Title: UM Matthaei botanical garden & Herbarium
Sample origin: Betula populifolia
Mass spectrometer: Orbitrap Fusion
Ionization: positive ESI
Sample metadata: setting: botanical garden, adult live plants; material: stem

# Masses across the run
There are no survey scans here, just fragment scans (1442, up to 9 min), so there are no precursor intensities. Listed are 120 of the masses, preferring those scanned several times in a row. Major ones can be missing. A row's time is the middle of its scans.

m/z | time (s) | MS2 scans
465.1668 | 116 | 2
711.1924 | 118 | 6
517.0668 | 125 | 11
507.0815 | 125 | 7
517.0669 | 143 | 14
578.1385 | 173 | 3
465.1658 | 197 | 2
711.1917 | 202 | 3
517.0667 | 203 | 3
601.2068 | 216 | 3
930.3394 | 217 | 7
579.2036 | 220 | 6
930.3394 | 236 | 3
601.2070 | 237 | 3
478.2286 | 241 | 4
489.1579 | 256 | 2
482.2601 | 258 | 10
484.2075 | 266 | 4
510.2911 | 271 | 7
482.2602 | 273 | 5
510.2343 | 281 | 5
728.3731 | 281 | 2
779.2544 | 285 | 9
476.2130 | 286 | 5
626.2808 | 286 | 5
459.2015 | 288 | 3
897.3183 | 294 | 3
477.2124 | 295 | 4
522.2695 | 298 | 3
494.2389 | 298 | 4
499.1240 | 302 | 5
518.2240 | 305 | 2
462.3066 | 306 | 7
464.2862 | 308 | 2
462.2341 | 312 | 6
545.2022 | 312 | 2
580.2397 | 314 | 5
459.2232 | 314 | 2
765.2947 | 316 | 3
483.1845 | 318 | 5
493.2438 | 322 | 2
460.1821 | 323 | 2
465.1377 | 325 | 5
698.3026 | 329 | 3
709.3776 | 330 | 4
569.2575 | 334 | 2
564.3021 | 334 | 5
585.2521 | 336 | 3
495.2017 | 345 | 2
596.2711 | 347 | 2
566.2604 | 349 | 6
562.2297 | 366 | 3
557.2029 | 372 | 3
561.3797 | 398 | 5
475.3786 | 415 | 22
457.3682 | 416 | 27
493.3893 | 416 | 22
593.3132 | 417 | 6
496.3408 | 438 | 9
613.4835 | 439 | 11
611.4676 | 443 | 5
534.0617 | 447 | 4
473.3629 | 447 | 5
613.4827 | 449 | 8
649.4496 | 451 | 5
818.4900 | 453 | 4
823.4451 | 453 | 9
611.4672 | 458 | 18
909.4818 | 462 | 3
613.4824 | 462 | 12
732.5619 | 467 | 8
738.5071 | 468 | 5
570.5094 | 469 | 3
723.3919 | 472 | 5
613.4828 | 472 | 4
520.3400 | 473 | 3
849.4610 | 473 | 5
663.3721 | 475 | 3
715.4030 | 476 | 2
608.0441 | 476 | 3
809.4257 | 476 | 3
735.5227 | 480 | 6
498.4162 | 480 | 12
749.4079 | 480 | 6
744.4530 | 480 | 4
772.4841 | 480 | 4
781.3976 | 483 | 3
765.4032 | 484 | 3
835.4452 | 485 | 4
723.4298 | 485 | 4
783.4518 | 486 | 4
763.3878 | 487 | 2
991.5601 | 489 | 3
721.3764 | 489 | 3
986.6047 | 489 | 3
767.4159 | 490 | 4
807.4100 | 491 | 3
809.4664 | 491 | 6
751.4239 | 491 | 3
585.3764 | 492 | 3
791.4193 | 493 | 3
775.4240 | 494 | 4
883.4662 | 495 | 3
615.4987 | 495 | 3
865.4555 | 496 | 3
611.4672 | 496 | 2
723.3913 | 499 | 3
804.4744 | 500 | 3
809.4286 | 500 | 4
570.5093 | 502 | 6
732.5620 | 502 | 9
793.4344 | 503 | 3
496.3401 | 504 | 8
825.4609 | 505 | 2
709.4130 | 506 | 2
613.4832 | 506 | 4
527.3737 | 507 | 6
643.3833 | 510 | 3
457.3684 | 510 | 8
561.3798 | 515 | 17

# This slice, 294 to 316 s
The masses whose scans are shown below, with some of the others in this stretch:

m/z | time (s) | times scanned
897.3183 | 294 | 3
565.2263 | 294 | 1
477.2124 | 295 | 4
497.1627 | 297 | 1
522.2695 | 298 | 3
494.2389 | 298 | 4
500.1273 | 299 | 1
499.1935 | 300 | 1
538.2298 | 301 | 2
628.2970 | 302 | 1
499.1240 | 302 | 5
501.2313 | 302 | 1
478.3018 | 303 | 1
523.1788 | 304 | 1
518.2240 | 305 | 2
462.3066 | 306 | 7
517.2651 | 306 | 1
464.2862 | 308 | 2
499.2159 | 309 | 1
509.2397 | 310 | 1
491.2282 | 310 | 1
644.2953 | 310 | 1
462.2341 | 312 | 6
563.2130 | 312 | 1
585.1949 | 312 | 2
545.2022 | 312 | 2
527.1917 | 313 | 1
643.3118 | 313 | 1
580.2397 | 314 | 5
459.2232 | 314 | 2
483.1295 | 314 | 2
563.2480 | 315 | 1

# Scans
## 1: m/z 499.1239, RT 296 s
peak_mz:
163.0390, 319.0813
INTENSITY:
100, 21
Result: [M+H-H2O]+ of C25H24O12; best candidate, uncertain: Isochlorogenic acid A, O=C(C=Cc1ccc(O)c(O)c1)OC1CC(O)(C(=O)O)CC(OC(=O)C=Cc2ccc(O)c(O)c2)C1O. Confidence 0.51. Likely class: Organooxygen compounds.
Ranked candidates: Isochlorogenic acid A, O=C(C=Cc1ccc(O)c(O)c1)OC1CC(O)(C(=O)O)CC(OC(=O)C=Cc2ccc(O)c(O)c2)C1O as [M+H-H2O]+: 0.51 | 3,4-di-O-caffeoylquinic acid, O=C(C=Cc1ccc(O)c(O)c1)OC1CC(O)(C(=O)O)CC(O)C1OC(=O)C=Cc1ccc(O)c(O)c1 as [M+H-H2O]+: 0.06 | Cynarin, O=C(C=Cc1ccc(O)c(O)c1)OC1CC(OC(=O)C=Cc2ccc(O)c(O)c2)(C(=O)O)CC(O)C1O as [M+H-H2O]+: 0.06 | 3,4-Dicaffeoyl-1,5-quinolactone, O=C(C=Cc1ccc(O)c(O)c1)OC1CC2(O)CC(OC2=O)C1OC(=O)C=Cc1ccc(O)c(O)c1 as [M+H]+: 0.05 | not listed: 0.32
Peaks: 319.0813: C16H15O7+ | 163.0390: C9H7O3+

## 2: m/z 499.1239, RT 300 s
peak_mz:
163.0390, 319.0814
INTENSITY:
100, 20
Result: [M+H-H2O]+ of C25H24O12; best candidate, uncertain: Isochlorogenic acid A, O=C(C=Cc1ccc(O)c(O)c1)OC1CC(O)(C(=O)O)CC(OC(=O)C=Cc2ccc(O)c(O)c2)C1O. Confidence 0.51. Likely class: Organooxygen compounds.
Ranked candidates: Isochlorogenic acid A, O=C(C=Cc1ccc(O)c(O)c1)OC1CC(O)(C(=O)O)CC(OC(=O)C=Cc2ccc(O)c(O)c2)C1O as [M+H-H2O]+: 0.51 | 3,4-di-O-caffeoylquinic acid, O=C(C=Cc1ccc(O)c(O)c1)OC1CC(O)(C(=O)O)CC(O)C1OC(=O)C=Cc1ccc(O)c(O)c1 as [M+H-H2O]+: 0.06 | Cynarin, O=C(C=Cc1ccc(O)c(O)c1)OC1CC(OC(=O)C=Cc2ccc(O)c(O)c2)(C(=O)O)CC(O)C1O as [M+H-H2O]+: 0.06 | 3,4-Dicaffeoyl-1,5-quinolactone, O=C(C=Cc1ccc(O)c(O)c1)OC1CC2(O)CC(OC2=O)C1OC(=O)C=Cc1ccc(O)c(O)c1 as [M+H]+: 0.05 | not listed: 0.32
Peaks: 319.0814: C16H15O7+ | 163.0390: C9H7O3+

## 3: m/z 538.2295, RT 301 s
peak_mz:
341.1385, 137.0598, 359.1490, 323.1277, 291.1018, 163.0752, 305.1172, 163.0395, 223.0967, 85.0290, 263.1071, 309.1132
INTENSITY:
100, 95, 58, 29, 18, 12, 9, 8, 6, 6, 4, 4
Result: [M+NH4]+ of C26H32O11; a weak lead is Matairesinoside, COc1cc(CC2COC(=O)C2Cc2ccc(OC3OC(CO)C(O)C(O)C3O)c(OC)c2)ccc1O or something close to it. Confidence 0.53. Likely class: Lignan glycosides.
Peaks: 359.1490: C20H23O6+ | 341.1385: C20H21O5+ | 291.1018: C19H15O3+ | 263.1071: C18H15O2+ | 223.0967: C12H15O4+ | 163.0752: C10H11O2+ | 163.0395: C9H7O3+ | 137.0598: C8H9O2+ | 85.0290: C4H5O2+

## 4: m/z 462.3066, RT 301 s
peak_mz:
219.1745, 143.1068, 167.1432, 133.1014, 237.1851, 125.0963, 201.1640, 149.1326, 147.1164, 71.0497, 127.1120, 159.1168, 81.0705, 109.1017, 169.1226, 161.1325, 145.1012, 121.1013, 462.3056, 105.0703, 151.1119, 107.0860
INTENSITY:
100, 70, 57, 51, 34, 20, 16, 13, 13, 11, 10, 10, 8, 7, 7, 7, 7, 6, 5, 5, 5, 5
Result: Ion C23H44NO8+, likely [M+NH4]+ of C23H40O8; structure open. Confidence 0.81.
Peaks: 462.3056: precursor | 237.1851: C15H25O2+ | 219.1745: C15H23O+ | 201.1640: C15H21+ | 169.1226: C10H17O2+ | 167.1432: C11H19O+ | 161.1325: C12H17+ | 159.1168: C12H15+ | 151.1119: C10H15O+ | 149.1326: C11H17+ | 147.1164: C11H15+ | 145.1012: C11H13+ | 143.1068: C8H15O2+ | 133.1014: C10H13+ | 127.1120: C8H15O+ | 125.0963: C8H13O+ | 121.1013: C9H13+ | 109.1017: C8H13+ | 107.0860: C8H11+ | 105.0703: C8H9+ | 81.0705: C6H9+ | 71.0497: C4H7O+

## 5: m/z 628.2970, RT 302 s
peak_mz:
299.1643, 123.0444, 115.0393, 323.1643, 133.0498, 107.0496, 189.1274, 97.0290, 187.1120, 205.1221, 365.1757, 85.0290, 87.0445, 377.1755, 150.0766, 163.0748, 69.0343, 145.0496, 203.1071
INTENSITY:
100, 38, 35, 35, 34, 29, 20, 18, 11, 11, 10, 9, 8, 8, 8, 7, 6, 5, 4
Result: Ion C30H46NO13+, likely [M+NH4]+ of C30H42O13; structure open. Confidence 0.83. Likely class: Diarylheptanoids.
Peaks: 323.1643: C21H23O3+ | 299.1643: C19H23O3+ | 205.1221: C13H17O2+ | 203.1071: C13H15O2+ | 189.1274: C13H17O+ | 187.1120: C13H15O+ | 163.0748: C10H11O2+ | 150.0766: C5H12NO4+ | 145.0496: C6H9O4+ | 133.0498: C5H9O4+ | 123.0444: C7H7O2+ | 115.0393: C5H7O3+ | 107.0496: C7H7O+ | 97.0290: C5H5O2+ | 87.0445: C4H7O2+ | 85.0290: C4H5O2+ | 69.0343: C4H5O+

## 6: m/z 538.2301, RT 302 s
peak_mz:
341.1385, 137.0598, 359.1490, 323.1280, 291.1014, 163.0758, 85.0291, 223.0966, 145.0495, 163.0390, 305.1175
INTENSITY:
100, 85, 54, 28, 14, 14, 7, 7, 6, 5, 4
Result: [M+NH4]+ of C26H32O11; a weak lead is Matairesinoside, COc1cc(CC2COC(=O)C2Cc2ccc(OC3OC(CO)C(O)C(O)C3O)c(OC)c2)ccc1O or something close to it. Confidence 0.53. Likely class: Lignan glycosides.
Peaks: 359.1490: C20H23O6+ | 341.1385: C20H21O5+ | 291.1014: C19H15O3+ | 223.0966: C12H15O4+ | 163.0758: C10H11O2+ | 163.0390: C9H7O3+ | 145.0495: C6H9O4+ | 137.0598: C8H9O2+ | 85.0291: C4H5O2+

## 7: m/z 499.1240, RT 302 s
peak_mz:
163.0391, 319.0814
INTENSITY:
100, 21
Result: [M+H-H2O]+ of C25H24O12; best candidate, uncertain: Isochlorogenic acid A, O=C(C=Cc1ccc(O)c(O)c1)OC1CC(O)(C(=O)O)CC(OC(=O)C=Cc2ccc(O)c(O)c2)C1O. Confidence 0.51. Likely class: Organooxygen compounds.
Ranked candidates: Isochlorogenic acid A, O=C(C=Cc1ccc(O)c(O)c1)OC1CC(O)(C(=O)O)CC(OC(=O)C=Cc2ccc(O)c(O)c2)C1O as [M+H-H2O]+: 0.51 | 3,4-di-O-caffeoylquinic acid, O=C(C=Cc1ccc(O)c(O)c1)OC1CC(O)(C(=O)O)CC(O)C1OC(=O)C=Cc1ccc(O)c(O)c1 as [M+H-H2O]+: 0.06 | Cynarin, O=C(C=Cc1ccc(O)c(O)c1)OC1CC(OC(=O)C=Cc2ccc(O)c(O)c2)(C(=O)O)CC(O)C1O as [M+H-H2O]+: 0.06 | 3,4-Dicaffeoyl-1,5-quinolactone, O=C(C=Cc1ccc(O)c(O)c1)OC1CC2(O)CC(OC2=O)C1OC(=O)C=Cc1ccc(O)c(O)c1 as [M+H]+: 0.05 | not listed: 0.32
Peaks: 319.0814: C16H15O7+ | 163.0391: C9H7O3+

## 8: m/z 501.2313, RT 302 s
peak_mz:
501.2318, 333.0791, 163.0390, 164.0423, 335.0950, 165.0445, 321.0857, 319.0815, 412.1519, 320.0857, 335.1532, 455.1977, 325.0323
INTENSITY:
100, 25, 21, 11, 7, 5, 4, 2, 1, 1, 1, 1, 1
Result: Ion formula probably C22H38NaO11+. This scan alone may not settle the call. Confidence 0.89.
Peaks: 501.2318: precursor | 335.0950: C11H20NaO10+ | 333.0791: C11H18NaO10+ | 163.0390: C9H7O3+

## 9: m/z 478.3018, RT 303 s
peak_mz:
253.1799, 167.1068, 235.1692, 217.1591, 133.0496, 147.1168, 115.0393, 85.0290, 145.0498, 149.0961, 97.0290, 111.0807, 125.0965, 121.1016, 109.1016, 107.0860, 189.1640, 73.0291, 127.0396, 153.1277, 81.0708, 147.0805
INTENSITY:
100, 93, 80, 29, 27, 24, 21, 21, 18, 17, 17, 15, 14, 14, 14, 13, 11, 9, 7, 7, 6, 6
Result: Ion C23H44NO9+, likely [M+NH4]+ of C23H40O9; structure open. This scan alone may not settle the call. Confidence 0.87.
Peaks: 253.1799: C15H25O3+ | 235.1692: C15H23O2+ | 217.1591: C15H21O+ | 189.1640: C14H21+ | 167.1068: C10H15O2+ | 153.1277: C10H17O+ | 149.0961: C10H13O+ | 147.1168: C11H15+ | 147.0805: C10H11O+ | 145.0498: C6H9O4+ | 133.0496: C5H9O4+ | 127.0396: C6H7O3+ | 125.0965: C8H13O+ | 121.1016: C9H13+ | 115.0393: C5H7O3+ | 111.0807: C7H11O+ | 109.1016: C8H13+ | 107.0860: C8H11+ | 97.0290: C5H5O2+ | 85.0290: C4H5O2+ | 81.0708: C6H9+ | 73.0291: C3H5O2+

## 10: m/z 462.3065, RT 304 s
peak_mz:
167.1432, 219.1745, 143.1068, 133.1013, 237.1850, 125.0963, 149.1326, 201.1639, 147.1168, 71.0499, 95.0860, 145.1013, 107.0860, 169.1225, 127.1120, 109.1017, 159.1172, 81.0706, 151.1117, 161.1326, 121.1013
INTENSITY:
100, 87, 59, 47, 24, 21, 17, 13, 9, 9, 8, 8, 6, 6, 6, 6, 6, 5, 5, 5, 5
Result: Ion C23H44NO8+, likely [M+NH4]+ of C23H40O8; structure open. Confidence 0.81.
Peaks: 237.1850: C15H25O2+ | 219.1745: C15H23O+ | 201.1639: C15H21+ | 169.1225: C10H17O2+ | 167.1432: C11H19O+ | 161.1326: C12H17+ | 159.1172: C12H15+ | 151.1117: C10H15O+ | 149.1326: C11H17+ | 147.1168: C11H15+ | 145.1013: C11H13+ | 143.1068: C8H15O2+ | 133.1013: C10H13+ | 127.1120: C8H15O+ | 125.0963: C8H13O+ | 121.1013: C9H13+ | 109.1017: C8H13+ | 107.0860: C8H11+ | 95.0860: C7H11+ | 81.0706: C6H9+ | 71.0499: C4H7O+

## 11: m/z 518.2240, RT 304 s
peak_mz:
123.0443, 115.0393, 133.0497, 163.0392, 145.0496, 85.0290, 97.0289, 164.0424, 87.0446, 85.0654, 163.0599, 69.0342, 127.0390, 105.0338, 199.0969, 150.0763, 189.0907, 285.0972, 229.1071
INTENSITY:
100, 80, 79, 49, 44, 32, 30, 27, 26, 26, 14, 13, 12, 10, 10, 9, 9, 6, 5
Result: Ion C23H36NO12+, likely [M+NH4]+ of C23H32O12; structure open. Confidence 0.95.
Peaks: 285.0972: C13H17O7+ | 229.1071: C11H17O5+ | 199.0969: C10H15O4+ | 189.0907: C12H13O2+ | 163.0599: C6H11O5+ | 163.0392: C9H7O3+ | 150.0763: C5H12NO4+ | 145.0496: C6H9O4+ | 133.0497: C5H9O4+ | 127.0390: C6H7O3+ | 123.0443: C7H7O2+ | 115.0393: C5H7O3+ | 105.0338: C7H5O+ | 97.0289: C5H5O2+ | 87.0446: C4H7O2+ | 85.0654: C5H9O+ | 85.0290: C4H5O2+ | 69.0342: C4H5O+

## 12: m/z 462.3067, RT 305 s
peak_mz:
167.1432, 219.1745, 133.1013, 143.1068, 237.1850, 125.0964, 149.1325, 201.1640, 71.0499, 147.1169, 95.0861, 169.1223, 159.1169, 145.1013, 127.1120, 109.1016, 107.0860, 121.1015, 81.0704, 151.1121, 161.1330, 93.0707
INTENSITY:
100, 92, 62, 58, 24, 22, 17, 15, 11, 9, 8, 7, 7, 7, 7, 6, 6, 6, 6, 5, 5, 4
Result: Ion C23H44NO8+, likely [M+NH4]+ of C23H40O8; structure open. Confidence 0.81.
Peaks: 237.1850: C15H25O2+ | 219.1745: C15H23O+ | 201.1640: C15H21+ | 169.1223: C10H17O2+ | 167.1432: C11H19O+ | 161.1330: C12H17+ | 159.1169: C12H15+ | 151.1121: C10H15O+ | 149.1325: C11H17+ | 147.1169: C11H15+ | 145.1013: C11H13+ | 143.1068: C8H15O2+ | 133.1013: C10H13+ | 127.1120: C8H15O+ | 125.0964: C8H13O+ | 121.1015: C9H13+ | 109.1016: C8H13+ | 107.0860: C8H11+ | 95.0861: C7H11+ | 93.0707: C7H9+ | 81.0704: C6H9+ | 71.0499: C4H7O+

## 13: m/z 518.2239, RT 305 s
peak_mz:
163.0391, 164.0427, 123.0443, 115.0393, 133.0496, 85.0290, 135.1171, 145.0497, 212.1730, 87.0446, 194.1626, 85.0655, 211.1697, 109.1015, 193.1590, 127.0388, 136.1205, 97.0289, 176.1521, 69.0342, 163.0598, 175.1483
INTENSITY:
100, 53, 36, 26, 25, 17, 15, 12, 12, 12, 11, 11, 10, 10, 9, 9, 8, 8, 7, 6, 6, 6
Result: Ion formula probably C23H36NO12+. Confidence 0.51.
Peaks: 211.1697: C13H23O2+ | 193.1590: C13H21O+ | 175.1483: C13H19+ | 163.0598: C6H11O5+ | 163.0391: C9H7O3+ | 145.0497: C6H9O4+ | 135.1171: C10H15+ | 133.0496: C5H9O4+ | 127.0388: C6H7O3+ | 123.0443: C7H7O2+ | 115.0393: C5H7O3+ | 109.1015: C8H13+ | 97.0289: C5H5O2+ | 87.0446: C4H7O2+ | 85.0655: C5H9O+ | 85.0290: C4H5O2+ | 69.0342: C4H5O+

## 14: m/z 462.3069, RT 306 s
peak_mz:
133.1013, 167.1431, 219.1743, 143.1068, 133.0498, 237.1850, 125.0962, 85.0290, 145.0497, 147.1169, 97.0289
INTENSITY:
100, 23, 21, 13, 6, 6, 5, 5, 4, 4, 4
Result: Ion formula probably C23H44NO8+. Confidence 0.51.
Peaks: 237.1850: C15H25O2+ | 219.1743: C15H23O+ | 167.1431: C11H19O+ | 147.1169: C11H15+ | 145.0497: C6H9O4+ | 143.1068: C8H15O2+ | 133.1013: C10H13+ | 133.0498: C5H9O4+ | 125.0962: C8H13O+ | 97.0289: C5H5O2+ | 85.0290: C4H5O2+

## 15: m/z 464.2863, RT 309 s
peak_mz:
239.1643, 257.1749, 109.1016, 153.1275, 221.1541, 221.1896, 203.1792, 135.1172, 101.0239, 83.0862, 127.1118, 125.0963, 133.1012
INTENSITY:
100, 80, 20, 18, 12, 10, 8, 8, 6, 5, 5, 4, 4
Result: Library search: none. Ranked ion formulas (unconfirmed): C22H42NO9+, score 0.58; C23H46NO4S2+, score 0.10. The first would be C22H38O9 as [M+NH4]+. If C22H42NO9+: assigned ions: 257.1749 C14H25O4+, 239.1643 C14H23O3+, 221.1896 C15H25O+, 221.1541 C14H21O2+, 203.1792 C15H23+, 153.1275 C10H17O+, 135.1172 C10H15+, 133.1012 C10H13+, 127.1118 C8H15O+, 125.0963 C8H13O+, 109.1016 C8H13+, 101.0239 C4H5O3+, 83.0862 C6H11+.

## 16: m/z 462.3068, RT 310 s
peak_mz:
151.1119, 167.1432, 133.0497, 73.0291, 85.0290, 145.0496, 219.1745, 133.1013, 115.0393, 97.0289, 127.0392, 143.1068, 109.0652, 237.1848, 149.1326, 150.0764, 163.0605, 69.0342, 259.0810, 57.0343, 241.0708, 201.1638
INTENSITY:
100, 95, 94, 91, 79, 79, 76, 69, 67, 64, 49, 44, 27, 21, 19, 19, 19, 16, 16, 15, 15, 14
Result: Ion formula probably C23H44NO8+. Confidence 0.63.
Peaks: 241.0708: C11H13O6+ | 237.1848: C15H25O2+ | 219.1745: C15H23O+ | 201.1638: C15H21+ | 167.1432: C11H19O+ | 163.0605: C6H11O5+ | 151.1119: C10H15O+ | 150.0764: C5H12NO4+ | 149.1326: C11H17+ | 145.0496: C6H9O4+ | 143.1068: C8H15O2+ | 133.1013: C10H13+ | 133.0497: C5H9O4+ | 127.0392: C6H7O3+ | 115.0393: C5H7O3+ | 109.0652: C7H9O+ | 97.0289: C5H5O2+ | 85.0290: C4H5O2+ | 73.0291: C3H5O2+ | 69.0342: C4H5O+ | 57.0343: C3H5O+

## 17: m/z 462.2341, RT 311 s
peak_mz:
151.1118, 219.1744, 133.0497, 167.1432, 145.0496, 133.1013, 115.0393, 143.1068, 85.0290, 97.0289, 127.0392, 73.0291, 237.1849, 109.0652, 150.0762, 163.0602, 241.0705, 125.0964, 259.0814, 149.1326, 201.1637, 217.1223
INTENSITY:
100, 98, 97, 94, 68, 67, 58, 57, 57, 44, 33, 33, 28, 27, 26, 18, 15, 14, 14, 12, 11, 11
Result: Ion formula C21H36NO10+; adduct and structure open. Confidence 0.99.
Peaks: 259.0814: C11H15O7+ | 241.0705: C11H13O6+ | 237.1849: C15H25O2+ | 219.1744: C15H23O+ | 217.1223: C14H17O2+ | 201.1637: C15H21+ | 167.1432: C11H19O+ | 163.0602: C6H11O5+ | 151.1118: C10H15O+ | 150.0762: C5H12NO4+ | 149.1326: C11H17+ | 145.0496: C6H9O4+ | 143.1068: C8H15O2+ | 133.1013: C10H13+ | 133.0497: C5H9O4+ | 127.0392: C6H7O3+ | 125.0964: C8H13O+ | 115.0393: C5H7O3+ | 109.0652: C7H9O+ | 97.0289: C5H5O2+ | 85.0290: C4H5O2+ | 73.0291: C3H5O2+

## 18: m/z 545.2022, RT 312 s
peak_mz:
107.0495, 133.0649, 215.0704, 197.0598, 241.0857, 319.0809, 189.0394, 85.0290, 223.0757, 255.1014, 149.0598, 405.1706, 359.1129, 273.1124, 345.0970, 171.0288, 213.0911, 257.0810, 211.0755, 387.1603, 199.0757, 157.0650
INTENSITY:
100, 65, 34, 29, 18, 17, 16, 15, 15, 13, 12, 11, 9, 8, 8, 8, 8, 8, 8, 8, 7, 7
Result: Ion formula probably C28H33O11+. Confidence 0.79.
Peaks: 405.1706: C25H25O5+ | 387.1603: C25H23O4+ | 359.1129: C19H19O7+ | 345.0970: C18H17O7+ | 319.0809: C16H15O7+ | 273.1124: C16H17O4+ | 257.0810: C15H13O4+ | 255.1014: C16H15O3+ | 241.0857: C15H13O3+ | 223.0757: C15H11O2+ | 215.0704: C13H11O3+ | 213.0911: C14H13O2+ | 211.0755: C14H11O2+ | 199.0757: C13H11O2+ | 197.0598: C13H9O2+ | 189.0394: C7H9O6+ | 171.0288: C7H7O5+ | 157.0650: C11H9O+ | 149.0598: C9H9O2+ | 133.0649: C9H9O+ | 107.0495: C7H7O+ | 85.0290: C4H5O2+

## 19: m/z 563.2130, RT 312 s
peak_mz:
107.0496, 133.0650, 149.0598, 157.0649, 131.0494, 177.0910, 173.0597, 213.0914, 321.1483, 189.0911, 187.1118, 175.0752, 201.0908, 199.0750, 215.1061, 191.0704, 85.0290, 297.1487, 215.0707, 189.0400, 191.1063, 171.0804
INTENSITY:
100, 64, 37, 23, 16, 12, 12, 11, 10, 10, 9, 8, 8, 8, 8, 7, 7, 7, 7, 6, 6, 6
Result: Ion formula probably C28H35O12+. Confidence 0.87.
Peaks: 321.1483: C21H21O3+ | 297.1487: C19H21O3+ | 215.1061: C14H15O2+ | 215.0707: C13H11O3+ | 213.0914: C14H13O2+ | 201.0908: C13H13O2+ | 199.0750: C13H11O2+ | 191.1063: C12H15O2+ | 191.0704: C11H11O3+ | 189.0911: C12H13O2+ | 189.0400: C7H9O6+ | 187.1118: C13H15O+ | 177.0910: C11H13O2+ | 175.0752: C11H11O2+ | 173.0597: C11H9O2+ | 171.0804: C12H11O+ | 157.0649: C11H9O+ | 149.0598: C9H9O2+ | 133.0650: C9H9O+ | 131.0494: C9H7O+ | 107.0496: C7H7O+ | 85.0290: C4H5O2+

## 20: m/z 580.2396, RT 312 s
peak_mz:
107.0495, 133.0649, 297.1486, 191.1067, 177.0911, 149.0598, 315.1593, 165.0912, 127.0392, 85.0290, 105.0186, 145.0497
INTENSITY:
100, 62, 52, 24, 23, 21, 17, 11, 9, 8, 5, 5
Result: Ion C28H38NO12+, likely [M+NH4]+ of C28H34O12; structure open. Confidence 0.99. Likely class: Diarylheptanoids.
Ranked candidates for C28H34O12 [M+NH4]+: O=C(O)CC(=O)OCC1OC(OC(CCc2ccc(O)cc2)CC(=O)CCc2ccc(O)cc2)C(O)C(O)C1O (in silico): 0.20 | not listed: 0.80
Peaks: 315.1593: C19H23O4+ | 297.1486: C19H21O3+ | 191.1067: C12H15O2+ | 177.0911: C11H13O2+ | 165.0912: C10H13O2+ | 149.0598: C9H9O2+ | 145.0497: C6H9O4+ | 133.0649: C9H9O+ | 127.0392: C6H7O3+ | 107.0495: C7H7O+ | 105.0186: C3H5O4+ | 85.0290: C4H5O2+

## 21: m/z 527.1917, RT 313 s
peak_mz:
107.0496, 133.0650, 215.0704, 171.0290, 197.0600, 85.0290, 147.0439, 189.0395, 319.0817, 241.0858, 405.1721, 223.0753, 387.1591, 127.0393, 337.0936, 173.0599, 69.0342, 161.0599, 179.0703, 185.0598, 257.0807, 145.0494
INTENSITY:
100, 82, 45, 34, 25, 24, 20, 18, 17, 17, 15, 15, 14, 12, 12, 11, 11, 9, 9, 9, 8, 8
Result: Ion formula probably C28H31O10+. Confidence 0.63.
Peaks: 405.1721: C25H25O5+ | 387.1591: C25H23O4+ | 337.0936: C16H17O8+ | 319.0817: C16H15O7+ | 257.0807: C15H13O4+ | 241.0858: C15H13O3+ | 223.0753: C15H11O2+ | 215.0704: C13H11O3+ | 197.0600: C13H9O2+ | 189.0395: C7H9O6+ | 185.0598: C12H9O2+ | 179.0703: C10H11O3+ | 173.0599: C11H9O2+ | 171.0290: C7H7O5+ | 161.0599: C10H9O2+ | 147.0439: C9H7O2+ | 145.0494: C6H9O4+ | 133.0650: C9H9O+ | 127.0393: C6H7O3+ | 107.0496: C7H7O+ | 85.0290: C4H5O2+ | 69.0342: C4H5O+

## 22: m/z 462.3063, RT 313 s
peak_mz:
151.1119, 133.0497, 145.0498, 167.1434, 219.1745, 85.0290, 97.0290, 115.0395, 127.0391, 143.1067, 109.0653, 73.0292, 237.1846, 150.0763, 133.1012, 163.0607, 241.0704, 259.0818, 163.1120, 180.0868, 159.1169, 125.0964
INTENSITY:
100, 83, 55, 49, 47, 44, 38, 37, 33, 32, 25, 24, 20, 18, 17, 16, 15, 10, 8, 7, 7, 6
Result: Ion formula probably C23H44NO8+. Confidence 0.63.
Peaks: 241.0704: C11H13O6+ | 237.1846: C15H25O2+ | 219.1745: C15H23O+ | 180.0868: C6H14NO5+ | 167.1434: C11H19O+ | 163.1120: C11H15O+ | 163.0607: C6H11O5+ | 159.1169: C12H15+ | 151.1119: C10H15O+ | 150.0763: C5H12NO4+ | 145.0498: C6H9O4+ | 143.1067: C8H15O2+ | 133.1012: C10H13+ | 133.0497: C5H9O4+ | 127.0391: C6H7O3+ | 125.0964: C8H13O+ | 115.0395: C5H7O3+ | 109.0653: C7H9O+ | 97.0290: C5H5O2+ | 85.0290: C4H5O2+ | 73.0292: C3H5O2+

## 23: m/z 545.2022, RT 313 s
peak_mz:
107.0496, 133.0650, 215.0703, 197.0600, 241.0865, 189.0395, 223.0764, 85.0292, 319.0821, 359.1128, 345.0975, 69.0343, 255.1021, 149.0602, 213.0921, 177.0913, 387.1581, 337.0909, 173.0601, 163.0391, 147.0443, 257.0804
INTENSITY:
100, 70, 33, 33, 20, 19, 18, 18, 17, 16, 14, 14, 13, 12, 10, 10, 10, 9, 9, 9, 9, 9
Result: Ion formula probably C28H33O11+. Confidence 0.79.
Peaks: 387.1581: C25H23O4+ | 359.1128: C19H19O7+ | 345.0975: C18H17O7+ | 337.0909: C16H17O8+ | 319.0821: C16H15O7+ | 257.0804: C15H13O4+ | 255.1021: C16H15O3+ | 241.0865: C15H13O3+ | 223.0764: C15H11O2+ | 215.0703: C13H11O3+ | 213.0921: C14H13O2+ | 197.0600: C13H9O2+ | 189.0395: C7H9O6+ | 177.0913: C11H13O2+ | 173.0601: C11H9O2+ | 163.0391: C9H7O3+ | 149.0602: C9H9O2+ | 147.0443: C9H7O2+ | 133.0650: C9H9O+ | 107.0496: C7H7O+ | 85.0292: C4H5O2+ | 69.0343: C4H5O+

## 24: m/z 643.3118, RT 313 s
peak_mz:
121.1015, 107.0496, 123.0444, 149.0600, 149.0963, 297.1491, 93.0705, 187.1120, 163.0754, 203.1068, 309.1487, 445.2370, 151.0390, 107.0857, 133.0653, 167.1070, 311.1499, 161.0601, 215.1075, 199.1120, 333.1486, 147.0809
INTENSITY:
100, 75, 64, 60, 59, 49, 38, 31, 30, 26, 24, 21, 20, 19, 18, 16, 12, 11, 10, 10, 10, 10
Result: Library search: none. Ranked ion formulas (unconfirmed): C35H47O11+, score 0.77. The first would be C35H46O11 as [M+H]+. If C35H47O11+: assigned product ions: 445.2370 C29H33O4+, 333.1486 C22H21O3+, 311.1499 C16H23O6+, 309.1487 C20H21O3+, 297.1491 C19H21O3+, 215.1075 C14H15O2+, 203.1068 C13H15O2+, 199.1120 C14H15O+, 187.1120 C13H15O+, 167.1070 C10H15O2+, 163.0754 C10H11O2+, 161.0601 C10H9O2+, 151.0390 C8H7O3+, 149.0963 C10H13O+, 149.0600 C9H9O2+, 147.0809 C10H11O+, 133.0653 C9H9O+, 123.0444 C7H7O2+, 121.1015 C9H13+, 107.0857 C8H11+, 107.0496 C7H7O+, 93.0705 C7H9+.

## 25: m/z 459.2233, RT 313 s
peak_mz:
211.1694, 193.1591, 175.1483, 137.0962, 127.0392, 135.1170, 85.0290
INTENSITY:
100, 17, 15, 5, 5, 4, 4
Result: Ion formula C22H35O10+; adduct and structure open. Confidence 1.00. Likely class: Fatty Acyls.
Peaks: 211.1694: C13H23O2+ | 193.1591: C13H21O+ | 175.1483: C13H19+ | 137.0962: C9H13O+ | 135.1170: C10H15+ | 127.0392: C6H7O3+ | 85.0290: C4H5O2+

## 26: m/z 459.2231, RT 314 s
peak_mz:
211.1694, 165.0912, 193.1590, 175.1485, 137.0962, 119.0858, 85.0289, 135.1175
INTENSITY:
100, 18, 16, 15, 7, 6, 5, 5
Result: [M+H]+ of C22H34O10; a weak lead is CC1=CC(=O)CC(C)(C)C1CCC(C)OC1OC(COC(=O)CC(=O)O)C(O)C(O)C1O or something close to it. Confidence 0.66. Likely class: Fatty Acyls.
Peaks: 211.1694: C13H23O2+ | 193.1590: C13H21O+ | 175.1485: C13H19+ | 165.0912: C10H13O2+ | 137.0962: C9H13O+ | 135.1175: C10H15+ | 119.0858: C9H11+ | 85.0289: C4H5O2+

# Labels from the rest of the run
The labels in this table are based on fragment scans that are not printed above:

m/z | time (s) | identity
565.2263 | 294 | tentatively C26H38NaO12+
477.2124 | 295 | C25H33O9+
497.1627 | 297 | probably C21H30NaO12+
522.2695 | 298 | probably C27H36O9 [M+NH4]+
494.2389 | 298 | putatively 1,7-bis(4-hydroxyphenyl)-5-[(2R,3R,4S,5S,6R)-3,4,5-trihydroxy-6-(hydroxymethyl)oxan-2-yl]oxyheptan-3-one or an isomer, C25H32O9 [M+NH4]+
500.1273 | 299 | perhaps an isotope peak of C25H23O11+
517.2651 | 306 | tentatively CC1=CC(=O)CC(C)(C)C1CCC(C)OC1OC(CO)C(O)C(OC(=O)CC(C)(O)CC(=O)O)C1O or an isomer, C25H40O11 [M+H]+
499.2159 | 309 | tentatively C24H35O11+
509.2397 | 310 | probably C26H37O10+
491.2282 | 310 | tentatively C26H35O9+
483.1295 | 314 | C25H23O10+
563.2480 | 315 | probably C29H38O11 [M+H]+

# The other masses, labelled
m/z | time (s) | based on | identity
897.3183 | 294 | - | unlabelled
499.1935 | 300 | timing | probably [M+Na]+ of the molecule that gives 494.2389 (C25H32O9)
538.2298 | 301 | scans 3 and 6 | tentatively Matairesinoside or an isomer, C26H32O11 [M+NH4]+
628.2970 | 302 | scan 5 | probably C30H42O13 [M+NH4]+
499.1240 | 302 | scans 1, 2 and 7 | tentatively Isochlorogenic acid A, C25H24O12 [M+H-H2O]+
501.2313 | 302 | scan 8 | tentatively C22H38NaO11+
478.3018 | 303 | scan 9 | probably C23H40O9 [M+NH4]+
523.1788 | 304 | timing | probably [M+Na]+ of the molecule that gives 518.2240 (C23H32O12)
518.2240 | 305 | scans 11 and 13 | probably C23H32O12 [M+NH4]+
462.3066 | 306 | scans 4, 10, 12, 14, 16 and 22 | probably C23H40O8 [M+NH4]+
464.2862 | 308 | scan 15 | unlabelled
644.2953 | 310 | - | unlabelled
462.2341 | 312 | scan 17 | C21H36NO10+
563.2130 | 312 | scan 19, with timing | probably [M+H]+ of the molecule that gives 580.2397 (C28H34O12)
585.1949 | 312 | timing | probably [M+Na]+ of the molecule that gives 580.2397 (C28H34O12)
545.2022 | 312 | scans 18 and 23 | tentatively C28H33O11+
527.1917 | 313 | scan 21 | tentatively C28H31O10+
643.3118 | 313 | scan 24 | unlabelled
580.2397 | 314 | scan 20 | probably C28H34O12 [M+NH4]+
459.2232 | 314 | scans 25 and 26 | tentatively CC1=CC(=O)CC(C)(C)C1CCC(C)OC1OC(COC(=O)CC(=O)O)C(O)C(O)C1O or an isomer, C22H34O10 [M+H]+

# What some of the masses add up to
- At 298 s, 2 masses probably come from one molecule, putatively 1,7-bis(4-hydroxyphenyl)-5-[(2R,3R,4S,5S,6R)-3,4,5-trihydroxy-6-(hydroxymethyl)oxan-2-yl]oxyheptan-3-one or an isomer (C25H32O9): 494.2389 [M+NH4]+ and 499.1935 [M+Na]+.
- At 305 s, 2 masses probably come from one molecule, C23H32O12: 518.2240 [M+NH4]+ and 523.1788 [M+Na]+.
- At 314 s, 3 masses probably come from one molecule, C28H34O12: 580.2397 [M+NH4]+, 563.2130 [M+H]+ and 585.1949 [M+Na]+.